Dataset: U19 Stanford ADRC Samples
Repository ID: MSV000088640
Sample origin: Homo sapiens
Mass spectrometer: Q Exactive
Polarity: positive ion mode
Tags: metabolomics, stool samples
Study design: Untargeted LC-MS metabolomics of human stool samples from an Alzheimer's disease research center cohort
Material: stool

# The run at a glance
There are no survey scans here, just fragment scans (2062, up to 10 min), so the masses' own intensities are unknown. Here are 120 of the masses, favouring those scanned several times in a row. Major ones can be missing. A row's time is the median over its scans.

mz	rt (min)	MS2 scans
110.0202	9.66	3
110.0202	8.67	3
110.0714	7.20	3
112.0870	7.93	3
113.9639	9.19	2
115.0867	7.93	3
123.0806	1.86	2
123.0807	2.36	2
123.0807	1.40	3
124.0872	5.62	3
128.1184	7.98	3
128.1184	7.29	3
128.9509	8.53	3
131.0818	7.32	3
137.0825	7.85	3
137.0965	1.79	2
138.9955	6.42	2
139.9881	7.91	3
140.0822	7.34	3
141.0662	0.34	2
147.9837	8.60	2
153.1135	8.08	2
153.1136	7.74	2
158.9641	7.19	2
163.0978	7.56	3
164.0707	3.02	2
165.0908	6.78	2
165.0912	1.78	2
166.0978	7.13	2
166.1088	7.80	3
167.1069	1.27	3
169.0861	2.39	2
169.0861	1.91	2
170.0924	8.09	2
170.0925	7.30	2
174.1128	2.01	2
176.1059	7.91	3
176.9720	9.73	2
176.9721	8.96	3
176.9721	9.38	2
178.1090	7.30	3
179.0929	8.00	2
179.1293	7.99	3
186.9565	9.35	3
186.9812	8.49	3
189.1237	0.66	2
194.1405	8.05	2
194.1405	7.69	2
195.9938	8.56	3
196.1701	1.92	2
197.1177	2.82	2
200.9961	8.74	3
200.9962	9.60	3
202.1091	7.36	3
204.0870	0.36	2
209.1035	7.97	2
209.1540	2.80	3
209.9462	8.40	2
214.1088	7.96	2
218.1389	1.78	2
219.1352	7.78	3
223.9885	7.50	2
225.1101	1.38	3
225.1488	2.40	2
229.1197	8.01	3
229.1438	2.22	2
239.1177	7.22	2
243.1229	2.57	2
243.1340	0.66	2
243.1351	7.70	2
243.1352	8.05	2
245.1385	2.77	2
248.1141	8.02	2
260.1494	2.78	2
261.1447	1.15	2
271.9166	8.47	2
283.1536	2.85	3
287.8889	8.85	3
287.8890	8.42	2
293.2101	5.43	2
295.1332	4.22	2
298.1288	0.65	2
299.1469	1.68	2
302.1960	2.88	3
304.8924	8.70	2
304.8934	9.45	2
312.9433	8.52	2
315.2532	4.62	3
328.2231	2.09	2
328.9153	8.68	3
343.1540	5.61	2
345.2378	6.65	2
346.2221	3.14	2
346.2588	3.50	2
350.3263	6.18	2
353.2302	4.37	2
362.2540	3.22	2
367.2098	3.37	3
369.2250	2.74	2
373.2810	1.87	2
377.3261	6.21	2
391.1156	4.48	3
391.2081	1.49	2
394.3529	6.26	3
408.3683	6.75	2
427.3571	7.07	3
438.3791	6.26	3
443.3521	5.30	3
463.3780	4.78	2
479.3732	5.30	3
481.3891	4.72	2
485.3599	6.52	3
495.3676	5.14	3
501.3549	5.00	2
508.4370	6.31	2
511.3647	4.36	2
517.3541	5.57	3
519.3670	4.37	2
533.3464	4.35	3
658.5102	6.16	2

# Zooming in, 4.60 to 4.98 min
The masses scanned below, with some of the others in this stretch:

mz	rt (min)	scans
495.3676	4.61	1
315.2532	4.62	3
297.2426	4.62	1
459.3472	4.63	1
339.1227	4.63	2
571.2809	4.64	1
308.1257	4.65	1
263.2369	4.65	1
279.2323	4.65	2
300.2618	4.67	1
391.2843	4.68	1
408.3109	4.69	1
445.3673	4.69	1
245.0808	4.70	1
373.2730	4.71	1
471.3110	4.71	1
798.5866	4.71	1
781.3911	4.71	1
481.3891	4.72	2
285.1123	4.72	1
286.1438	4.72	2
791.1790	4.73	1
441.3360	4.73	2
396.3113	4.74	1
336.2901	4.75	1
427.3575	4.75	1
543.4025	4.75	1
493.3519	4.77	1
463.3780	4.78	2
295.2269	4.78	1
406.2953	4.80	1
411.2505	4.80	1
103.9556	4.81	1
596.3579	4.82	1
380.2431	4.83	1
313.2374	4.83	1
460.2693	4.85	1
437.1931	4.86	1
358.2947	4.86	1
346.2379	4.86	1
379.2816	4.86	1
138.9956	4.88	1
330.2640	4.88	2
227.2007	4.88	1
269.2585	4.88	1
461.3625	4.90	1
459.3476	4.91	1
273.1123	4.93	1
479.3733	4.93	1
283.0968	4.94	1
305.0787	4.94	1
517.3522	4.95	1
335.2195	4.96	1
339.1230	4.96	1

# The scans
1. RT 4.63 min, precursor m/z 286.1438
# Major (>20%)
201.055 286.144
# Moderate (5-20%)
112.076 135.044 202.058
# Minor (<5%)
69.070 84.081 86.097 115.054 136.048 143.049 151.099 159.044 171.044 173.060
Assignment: The ion is C17H20NO3+. Estimated probability 1.00.
Peak formulas, by exact mass:
  286.144 precursor
  201.055 C12H9O3+ (C5H11N lost)
  171.044 C11H7O2+
  143.049 C10H7O+
  135.044 C8H7O2+
  112.076 C6H10NO+

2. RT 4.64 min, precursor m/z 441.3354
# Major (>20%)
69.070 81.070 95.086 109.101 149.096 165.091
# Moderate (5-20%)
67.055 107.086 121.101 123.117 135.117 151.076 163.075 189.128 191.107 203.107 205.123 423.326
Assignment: Tentatively 13'-hydroxy-alpha-tocotrienol, CC(=CCCC(C)=CCCC(C)=CCCC1(C)CCc2c(C)c(O)c(C)c(C)c2O1)CO or a related isomer (C29H44O3, [M+H]+). Estimated probability 0.51. Class: Prenol lipids.
Possible structures for C29H44O3 [M+H]+ (probability):
  0.26 13'-hydroxy-alpha-tocotrienol, CC(=CCCC(C)=CCCC(C)=CCCC1(C)CCc2c(C)c(O)c(C)c(C)c2O1)CO
  0.06 Vatiquinone, CC(C)=CCCC(C)=CCCC(C)=CCCC(C)(O)CCC1=C(C)C(=O)C(C)=C(C)C1=O
  0.68 none of these
Peak formulas, by exact mass:
  423.326 C29H43O2+ (H2O lost)
  205.123 C13H17O2+
  203.107 C13H15O2+
  191.107 C12H15O2+
  189.128 C13H17O+
  165.091 C10H13O2+
  163.075 C10H11O2+
  151.076 C9H11O2+
  149.096 C10H13O+
  135.117 C10H15+
  123.117 C9H15+
  121.101 C9H13+
  109.101 C8H13+
  107.086 C8H11+
  95.086 C7H11+
  81.070 C6H9+
  69.070 C5H9+
  67.055 C5H7+

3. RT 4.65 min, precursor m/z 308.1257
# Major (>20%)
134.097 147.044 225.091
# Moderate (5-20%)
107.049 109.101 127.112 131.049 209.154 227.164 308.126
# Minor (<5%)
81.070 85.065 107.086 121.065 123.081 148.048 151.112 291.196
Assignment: [M+Na]+ of C17H19NO3, probably Piperine, O=C(C=CC=Cc1ccc2c(c1)OCO2)N1CCCCC1. Another ion of the same compound would help confirm this. Estimated probability 0.72.
Peak formulas, by exact mass:
  308.126 precursor
  225.091 C15H13O2+ (C2H6NNaO lost)
  151.112 C10H15O+
  147.044 C9H7O2+
  134.097 C9H12N+
  131.049 C9H7O+
  127.112 C8H15O+
  123.081 C8H11O+
  121.065 C8H9O+
  109.101 C8H13+
  107.049 C7H7O+
  85.065 C5H9O+
  81.070 C6H9+

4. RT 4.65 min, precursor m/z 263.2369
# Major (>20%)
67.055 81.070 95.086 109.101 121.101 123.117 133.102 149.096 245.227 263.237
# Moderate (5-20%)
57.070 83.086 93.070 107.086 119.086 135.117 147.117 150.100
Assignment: The ion is C18H31O+. Estimated probability 1.00.
Peak formulas, by exact mass:
  263.237 precursor
  245.227 C18H29+ (H2O lost)
  149.096 C10H13O+
  147.117 C11H15+
  135.117 C10H15+
  133.102 C10H13+
  123.117 C9H15+
  121.101 C9H13+
  119.086 C9H11+
  109.101 C8H13+
  107.086 C8H11+
  95.086 C7H11+
  93.070 C7H9+
  83.086 C6H11+
  81.070 C6H9+
  67.055 C5H7+
  57.070 C4H9+

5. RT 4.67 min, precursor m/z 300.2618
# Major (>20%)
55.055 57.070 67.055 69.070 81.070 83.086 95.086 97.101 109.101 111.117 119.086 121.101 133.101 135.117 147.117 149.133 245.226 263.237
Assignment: Best ion formula, uncertain: C18H35O3+. The selected precursor is its M+1 isotope peak. Estimated probability 0.89.

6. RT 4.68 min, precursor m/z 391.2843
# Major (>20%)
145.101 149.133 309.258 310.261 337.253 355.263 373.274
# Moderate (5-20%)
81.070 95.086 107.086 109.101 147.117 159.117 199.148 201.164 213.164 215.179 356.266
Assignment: Level 2: 12-Ketolithocholic acid | C24H38O4 | [M+H]+ | CC(CCC(=O)O)C1CCC2C3CCC4CC(O)CCC4(C)C3CC(=O)C12C No standard was run, so an isomer is possible. (Steroids and steroid derivatives).
Peak formulas, by exact mass:
  373.274 C24H37O3+ (H2O lost)
  355.263 C24H35O2+ (2 H2O lost)
  337.253 C24H33O+ (3 H2O lost)
  309.258 C23H33+
  215.179 C16H23+
  213.164 C16H21+
  201.164 C15H21+
  199.148 C15H19+
  159.117 C12H15+
  149.133 C11H17+
  147.117 C11H15+
  145.101 C11H13+
  109.101 C8H13+
  107.086 C8H11+
  95.086 C7H11+
  81.070 C6H9+

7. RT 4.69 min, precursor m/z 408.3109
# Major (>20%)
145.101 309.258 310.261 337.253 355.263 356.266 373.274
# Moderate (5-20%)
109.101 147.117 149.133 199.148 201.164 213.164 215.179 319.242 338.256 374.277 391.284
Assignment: C24H38O4, [M+NH4]+: 12-Ketolithocholic acid or an isomer (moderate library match). CC(CCC(=O)O)C1CCC2C3CCC4CC(O)CCC4(C)C3CC(=O)C12C. Class: Steroids and steroid derivatives.
Peak formulas, by exact mass:
  391.284 C24H39O4+ (NH3 lost)
  373.274 C24H37O3+ (H2O + NH3 lost)
  355.263 C24H35O2+ (2 H2O + NH3 lost)
  337.253 C24H33O+
  309.258 C23H33+
  215.179 C16H23+
  213.164 C16H21+
  201.164 C15H21+
  199.148 C15H19+
  149.133 C11H17+
  147.117 C11H15+
  145.101 C11H13+
  109.101 C8H13+

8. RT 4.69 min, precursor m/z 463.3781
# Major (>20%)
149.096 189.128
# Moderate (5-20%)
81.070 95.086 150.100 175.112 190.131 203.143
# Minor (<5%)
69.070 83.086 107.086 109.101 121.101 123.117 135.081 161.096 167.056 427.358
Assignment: The ion is C29H51O4+. Estimated probability 0.91.
Peak formulas, by exact mass:
  203.143 C14H19O+
  189.128 C13H17O+
  175.112 C12H15O+
  149.096 C10H13O+
  109.101 C8H13+
  95.086 C7H11+
  81.070 C6H9+

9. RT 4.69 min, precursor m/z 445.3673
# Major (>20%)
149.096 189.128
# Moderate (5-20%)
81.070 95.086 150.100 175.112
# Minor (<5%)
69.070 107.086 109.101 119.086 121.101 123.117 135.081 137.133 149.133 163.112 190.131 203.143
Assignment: Ion C29H49O3+, likely [M+H]+ of C29H48O3; structure open. Estimated probability 0.72.
Possible structures for C29H48O3 [M+H]+ (probability):
  0.12 Cc1cc(C)c2c(c1C)OC(C)(CCCC(C)CCCC(C)CCCC(C)C(=O)O)CC2 (in silico)
  0.88 none of these
Peak formulas, by exact mass:
  203.143 C14H19O+
  189.128 C13H17O+
  175.112 C12H15O+
  149.096 C10H13O+
  109.101 C8H13+
  95.086 C7H11+
  81.070 C6H9+

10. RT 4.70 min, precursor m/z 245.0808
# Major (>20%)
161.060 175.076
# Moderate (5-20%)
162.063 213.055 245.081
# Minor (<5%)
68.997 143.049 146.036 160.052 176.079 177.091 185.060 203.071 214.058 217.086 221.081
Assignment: The ion is C14H13O4+. Estimated probability 1.00.
Possible structures (probability):
  0.07 COc1cc(C=CC2CC(O)=CC(=O)O2)ccc1O as [M+H-H2O]+
  0.04 COc1ccc(C=Cc2cc(=O)cc(O)o2)cc1 as [M+H]+ (in silico)
  0.89 none of these
Peak formulas, by exact mass:
  245.081 precursor
  213.055 C13H9O3+ (CH4O lost)
  203.071 C12H11O3+ (C2H2O lost)
  175.076 C11H11O2+ (C3H2O2 lost)
  161.060 C10H9O2+ (C4H4O2 lost)

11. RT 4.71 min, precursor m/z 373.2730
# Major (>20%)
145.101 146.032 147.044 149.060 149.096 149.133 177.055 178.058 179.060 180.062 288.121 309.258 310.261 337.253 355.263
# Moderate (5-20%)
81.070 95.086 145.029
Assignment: Comes out with scan 7, and the two masses fit one molecule, C24H38O4, as [M+NH4]+ there and [M+H-H2O]+ here. The ion is then C24H37O3+.
Possible structures (probability):
  0.06 CC(CCC(=O)O)C1CCC2C3CCC4CC=CCC4(C)C3CC(=O)C12C as [M+H]+ (in silico)
  0.04 12-Ketolithocholic acid, CC(CCC(=O)O)C1CCC2C3CCC4CC(O)CCC4(C)C3CC(=O)C12C as [M+H-H2O]+
  0.90 none of these
Peak formulas, by exact mass:
  355.263 C24H35O2+ (H2O lost)
  337.253 C24H33O+ (2 H2O lost)
  309.258 C23H33+ (CH2O2 + H2O lost)
  177.055 C10H9O3+
  149.133 C11H17+
  149.096 C10H13O+
  149.060 C9H9O2+
  147.044 C9H7O2+
  145.101 C11H13+
  145.029 C9H5O2+
  95.086 C7H11+
  81.070 C6H9+

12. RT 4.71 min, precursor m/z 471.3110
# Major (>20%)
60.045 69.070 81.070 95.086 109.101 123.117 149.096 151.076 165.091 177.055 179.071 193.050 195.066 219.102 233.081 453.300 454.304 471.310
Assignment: The ion is C29H43O5+. Estimated probability 0.99.
Possible structures for C29H42O5 [M+H]+ (probability):
  0.08 CC(=CCCC(C)=CCCC1(C)CCc2c(C)c(O)c(C=O)c(C)c2O1)CCC=C(CO)CO
  0.03 Kendomycin B, CC1=CC(C)CCC2OC(C3=C(O)C(=O)C=C4OC(O)(C=C43)C(C)CC(C)C1)C(C)C(C)C2C
  0.89 none of these
Peak formulas, by exact mass:
  471.310 precursor
  453.300 C29H41O4+ (H2O lost)
  233.081 C13H13O4+
  219.102 C13H15O3+
  195.066 C10H11O4+
  193.050 C10H9O4+
  179.071 C10H11O3+
  177.055 C10H9O3+
  165.091 C10H13O2+
  151.076 C9H11O2+
  149.096 C10H13O+
  123.117 C9H15+
  109.101 C8H13+
  95.086 C7H11+
  81.070 C6H9+
  69.070 C5H9+

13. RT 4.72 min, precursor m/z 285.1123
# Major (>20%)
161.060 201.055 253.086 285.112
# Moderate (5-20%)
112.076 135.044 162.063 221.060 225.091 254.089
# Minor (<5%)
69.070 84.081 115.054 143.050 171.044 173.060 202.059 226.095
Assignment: The ion is C17H17O4+. Estimated probability 0.99.
Peak formulas, by exact mass:
  285.112 precursor
  253.086 C16H13O3+ (CH4O lost)
  225.091 C15H13O2+ (C2H4O2 lost)
  221.060 C15H9O2+
  201.055 C12H9O3+ (C5H8O lost)
  173.060 C11H9O2+
  161.060 C10H9O2+
  143.050 C10H7O+
  135.044 C8H7O2+
  69.070 C5H9+

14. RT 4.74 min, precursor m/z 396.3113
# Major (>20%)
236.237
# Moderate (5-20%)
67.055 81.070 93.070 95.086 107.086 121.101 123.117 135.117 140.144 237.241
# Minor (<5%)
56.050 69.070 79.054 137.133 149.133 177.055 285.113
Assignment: The ion is C23H42NO4+. Estimated probability 0.94.
Peak formulas, by exact mass:
  236.237 C16H30N+
  149.133 C11H17+
  140.144 C9H18N+
  137.133 C10H17+
  135.117 C10H15+
  123.117 C9H15+
  121.101 C9H13+
  107.086 C8H11+
  95.086 C7H11+
  93.070 C7H9+
  81.070 C6H9+
  69.070 C5H9+
  67.055 C5H7+

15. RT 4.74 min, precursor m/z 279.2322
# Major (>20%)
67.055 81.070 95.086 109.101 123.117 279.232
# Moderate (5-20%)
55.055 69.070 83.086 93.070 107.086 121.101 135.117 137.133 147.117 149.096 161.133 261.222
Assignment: The ion is C18H31O2+. Estimated probability 1.00.
Peak formulas, by exact mass:
  279.232 precursor
  261.222 C18H29O+ (H2O lost)
  161.133 C12H17+
  149.096 C10H13O+
  147.117 C11H15+
  137.133 C10H17+
  135.117 C10H15+
  123.117 C9H15+
  121.101 C9H13+
  109.101 C8H13+
  107.086 C8H11+
  95.086 C7H11+
  93.070 C7H9+
  83.086 C6H11+
  81.070 C6H9+
  69.070 C5H9+
  67.055 C5H7+
  55.055 C4H7+

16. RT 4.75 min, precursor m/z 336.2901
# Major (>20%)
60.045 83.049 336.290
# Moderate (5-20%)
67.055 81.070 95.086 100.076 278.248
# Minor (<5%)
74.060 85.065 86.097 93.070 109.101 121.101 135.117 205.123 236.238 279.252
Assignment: The ion is C21H38NO2+. Estimated probability 0.99.
Peak formulas, by exact mass:
  336.290 precursor
  278.248 C18H32NO+ (C3H6O lost)
  236.238 C16H30N+
  135.117 C10H15+
  121.101 C9H13+
  109.101 C8H13+
  100.076 C5H10NO+
  95.086 C7H11+
  93.070 C7H9+
  86.097 C5H12N+
  85.065 C5H9O+
  83.049 C5H7O+
  81.070 C6H9+
  74.060 C3H8NO+
  67.055 C5H7+
  60.045 C2H6NO+

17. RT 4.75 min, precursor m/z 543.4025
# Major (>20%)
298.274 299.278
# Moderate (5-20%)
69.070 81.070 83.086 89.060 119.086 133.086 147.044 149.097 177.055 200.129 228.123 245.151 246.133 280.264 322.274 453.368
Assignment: Small ions: 149.097 C10H13O+, 133.086 C6H13O3+, 119.086 C9H11+, 89.060 C4H9O2+, 83.086 C6H11+, 81.070 C6H9+, 69.070 C5H9+.

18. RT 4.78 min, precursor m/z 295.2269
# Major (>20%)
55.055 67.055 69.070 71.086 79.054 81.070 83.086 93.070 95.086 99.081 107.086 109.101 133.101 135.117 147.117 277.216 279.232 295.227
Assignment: The ion is C18H31O3+. Estimated probability 1.00.
Peak formulas, by exact mass:
  295.227 precursor
  277.216 C18H29O2+ (H2O lost)
  147.117 C11H15+
  135.117 C10H15+
  133.101 C10H13+
  109.101 C8H13+
  107.086 C8H11+
  99.081 C6H11O+
  95.086 C7H11+
  93.070 C7H9+
  83.086 C6H11+
  81.070 C6H9+
  79.054 C6H7+
  71.086 C5H11+
  69.070 C5H9+
  67.055 C5H7+
  55.055 C4H7+

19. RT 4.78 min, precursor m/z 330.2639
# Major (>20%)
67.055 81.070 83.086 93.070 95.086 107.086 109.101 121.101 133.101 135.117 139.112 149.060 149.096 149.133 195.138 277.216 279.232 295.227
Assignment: Ion C18H36NO4+, likely [M+NH4]+ of C18H32O4; structure open. Estimated probability 0.96.
Peak formulas, by exact mass:
  295.227 C18H31O3+ (H2O + NH3 lost)
  277.216 C18H29O2+ (2 H2O + NH3 lost)
  149.133 C11H17+
  149.096 C10H13O+
  149.060 C9H9O2+
  139.112 C9H15O+
  135.117 C10H15+
  133.101 C10H13+
  121.101 C9H13+
  109.101 C8H13+
  107.086 C8H11+
  95.086 C7H11+
  93.070 C7H9+
  83.086 C6H11+
  81.070 C6H9+
  67.055 C5H7+

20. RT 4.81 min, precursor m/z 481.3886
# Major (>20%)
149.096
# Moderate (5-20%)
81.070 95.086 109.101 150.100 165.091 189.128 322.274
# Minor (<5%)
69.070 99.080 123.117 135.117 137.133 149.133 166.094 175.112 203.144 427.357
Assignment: Ion C29H53O5+, likely [M+H]+ of C29H52O5; structure open. Estimated probability 0.79.
Peak formulas, by exact mass:
  189.128 C13H17O+
  165.091 C10H13O2+
  149.096 C10H13O+
  109.101 C8H13+
  95.086 C7H11+
  81.070 C6H9+

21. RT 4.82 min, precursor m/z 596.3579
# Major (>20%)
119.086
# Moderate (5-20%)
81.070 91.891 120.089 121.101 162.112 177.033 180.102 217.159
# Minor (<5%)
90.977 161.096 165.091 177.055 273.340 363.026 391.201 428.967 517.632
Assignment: Small ions: 162.112 C7H16NO3+, 121.101 C9H13+, 119.086 C9H11+, 81.070 C6H9+.

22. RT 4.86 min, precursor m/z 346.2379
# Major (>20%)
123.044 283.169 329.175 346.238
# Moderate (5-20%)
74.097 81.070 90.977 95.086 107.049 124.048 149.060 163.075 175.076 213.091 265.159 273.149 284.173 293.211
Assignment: The ion is C21H32NO3+. Estimated probability 0.91.
Peak formulas, by exact mass:
  346.238 precursor
  283.169 C19H23O2+
  273.149 C17H21O3+ (C4H11N lost)
  265.159 C19H21O+
  175.076 C11H11O2+
  163.075 C10H11O2+
  149.060 C9H9O2+
  123.044 C7H7O2+
  107.049 C7H7O+
  95.086 C7H11+
  81.070 C6H9+
  74.097 C4H12N+

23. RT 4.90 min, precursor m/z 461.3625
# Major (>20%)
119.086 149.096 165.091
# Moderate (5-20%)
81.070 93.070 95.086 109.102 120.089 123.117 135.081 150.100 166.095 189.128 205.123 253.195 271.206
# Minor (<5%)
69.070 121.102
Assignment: Ion C29H49O4+, likely [M+H]+ of C29H48O4; structure open. Estimated probability 0.71.
Peak formulas, by exact mass:
  271.206 C19H27O+
  253.195 C19H25+
  205.123 C13H17O2+
  189.128 C13H17O+
  165.091 C10H13O2+
  149.096 C10H13O+
  135.081 C9H11O+
  123.117 C9H15+
  121.102 C9H13+
  119.086 C9H11+
  109.102 C8H13+
  95.086 C7H11+
  93.070 C7H9+
  81.070 C6H9+
  69.070 C5H9+

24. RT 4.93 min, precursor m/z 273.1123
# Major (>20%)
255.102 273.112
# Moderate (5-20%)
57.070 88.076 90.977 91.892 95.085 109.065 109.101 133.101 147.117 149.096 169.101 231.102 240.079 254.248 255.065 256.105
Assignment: The ion is C16H17O4+. Estimated probability 0.99.
Peak formulas, by exact mass:
  273.112 precursor
  255.102 C16H15O3+ (H2O lost)
  231.102 C14H15O3+ (C2H2O lost)
  169.101 C13H13+
  149.096 C10H13O+
  133.101 C10H13+
  109.101 C8H13+
  109.065 C7H9O+
  95.085 C7H11+
  57.070 C4H9+

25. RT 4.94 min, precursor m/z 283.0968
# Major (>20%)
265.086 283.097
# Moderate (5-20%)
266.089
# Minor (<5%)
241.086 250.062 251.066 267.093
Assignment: Ion C17H15O4+, likely [M+H]+ of C17H14O4; structure open. Estimated probability 0.93.
Peak formulas, by exact mass:
  283.097 precursor
  265.086 C17H13O3+ (H2O lost)

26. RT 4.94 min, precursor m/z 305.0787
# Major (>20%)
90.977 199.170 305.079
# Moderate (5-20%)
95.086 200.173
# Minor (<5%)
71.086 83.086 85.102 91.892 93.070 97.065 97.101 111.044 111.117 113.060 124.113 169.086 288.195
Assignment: Appears at about the same time as scan 25, and the two masses fit one molecule, C17H14O4, as [M+H]+ there and [M+Na]+ here. That would make the ion C17H14NaO4+.

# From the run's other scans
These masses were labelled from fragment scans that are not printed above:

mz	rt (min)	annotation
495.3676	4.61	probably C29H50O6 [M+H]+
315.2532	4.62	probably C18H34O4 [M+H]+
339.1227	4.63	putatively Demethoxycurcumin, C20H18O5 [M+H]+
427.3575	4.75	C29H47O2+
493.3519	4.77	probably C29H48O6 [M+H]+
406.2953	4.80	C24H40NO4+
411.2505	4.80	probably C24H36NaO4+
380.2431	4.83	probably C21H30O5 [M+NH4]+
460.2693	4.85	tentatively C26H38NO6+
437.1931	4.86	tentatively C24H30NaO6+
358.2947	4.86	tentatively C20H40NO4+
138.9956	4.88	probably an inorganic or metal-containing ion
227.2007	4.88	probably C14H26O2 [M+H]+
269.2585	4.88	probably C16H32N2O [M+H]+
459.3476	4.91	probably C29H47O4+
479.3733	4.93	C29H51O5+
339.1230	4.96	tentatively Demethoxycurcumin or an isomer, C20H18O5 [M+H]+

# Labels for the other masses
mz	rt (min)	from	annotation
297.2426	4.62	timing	probably [M+H-H2O]+ of the molecule that gives 315.2532 (C18H34O4)
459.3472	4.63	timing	probably [M+H-2H2O]+ of the molecule that gives 495.3676 (C29H50O6)
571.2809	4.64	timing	probably [2M+H]+ of the molecule that gives 308.1257 (likely Piperine)
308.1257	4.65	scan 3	likely Piperine, C17H19NO3 [M+Na]+
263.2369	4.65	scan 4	C18H31O+
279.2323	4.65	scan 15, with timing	probably [M+H-2H2O]+ of the molecule that gives 315.2532 (C18H34O4)
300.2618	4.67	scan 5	perhaps an isotope peak of C18H35O3+
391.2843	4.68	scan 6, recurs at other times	putatively 12-Ketolithocholic acid, C24H38O4 [M+H]+ (perhaps background, or a peak's tail)
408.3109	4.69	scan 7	tentatively 12-Ketolithocholic acid or an isomer, C24H38O4 [M+NH4]+
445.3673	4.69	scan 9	probably C29H48O3 [M+H]+
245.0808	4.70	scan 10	C14H13O4+
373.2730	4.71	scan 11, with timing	probably [M+H-H2O]+ of the molecule that gives 408.3109 (tentatively 12-Ketolithocholic acid or an isomer)
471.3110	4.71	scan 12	C29H43O5+
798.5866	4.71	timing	probably [2M+NH4]+ of the molecule that gives 408.3109 (tentatively 12-Ketolithocholic acid or an isomer)
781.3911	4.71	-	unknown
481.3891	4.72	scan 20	probably C29H52O5 [M+H]+
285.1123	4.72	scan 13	C17H17O4+
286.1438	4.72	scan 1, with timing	probably [M+H]+ of the molecule that gives 308.1257 (likely Piperine)
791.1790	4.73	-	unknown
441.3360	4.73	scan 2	tentatively 13'-hydroxy-alpha-tocotrienol or an isomer, C29H44O3 [M+H]+
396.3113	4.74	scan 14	C23H42NO4+
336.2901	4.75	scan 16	C21H38NO2+
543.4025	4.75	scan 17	unknown
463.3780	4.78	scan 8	C29H51O4+
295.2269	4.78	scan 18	C18H31O3+
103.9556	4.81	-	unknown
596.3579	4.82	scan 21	unknown
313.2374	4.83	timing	probably [M+H]+ of the molecule that gives 330.2640 (C18H32O4)
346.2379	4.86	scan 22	C21H32NO3+
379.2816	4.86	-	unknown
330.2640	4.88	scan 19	probably C18H32O4 [M+NH4]+
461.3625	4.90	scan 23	probably C29H48O4 [M+H]+
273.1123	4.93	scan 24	C16H17O4+
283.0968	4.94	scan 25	probably C17H14O4 [M+H]+
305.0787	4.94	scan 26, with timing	probably [M+Na]+ of the molecule that gives 283.0968 (C17H14O4)
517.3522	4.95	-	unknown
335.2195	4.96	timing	probably [M+Na]+ of the molecule that gives 330.2640 (C18H32O4)

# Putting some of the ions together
- At 4.61 min, 2 masses probably come from one molecule, C29H50O6: 495.3676 [M+H]+ and 459.3472 [M+H-2H2O]+.
- At 4.62 min, 3 masses probably come from one molecule, C18H34O4: 315.2532 [M+H]+, 297.2426 [M+H-H2O]+ and 279.2323 [M+H-2H2O]+.
- At 4.65 min, 3 masses probably come from one molecule, likely Piperine (C17H19NO3): 308.1257 [M+Na]+, 286.1438 [M+H]+ and 571.2809 [2M+H]+.
- At 4.69 min, 3 masses probably come from one molecule, tentatively 12-Ketolithocholic acid or an isomer (C24H38O4): 408.3109 [M+NH4]+, 373.2730 [M+H-H2O]+ and 798.5866 [2M+NH4]+.
- At 4.88 min, 3 masses probably come from one molecule, C18H32O4: 330.2640 [M+NH4]+, 313.2374 [M+H]+ and 335.2195 [M+Na]+.
- At 4.94 min, 2 masses probably come from one molecule, C17H14O4: 283.0968 [M+H]+ and 305.0787 [M+Na]+.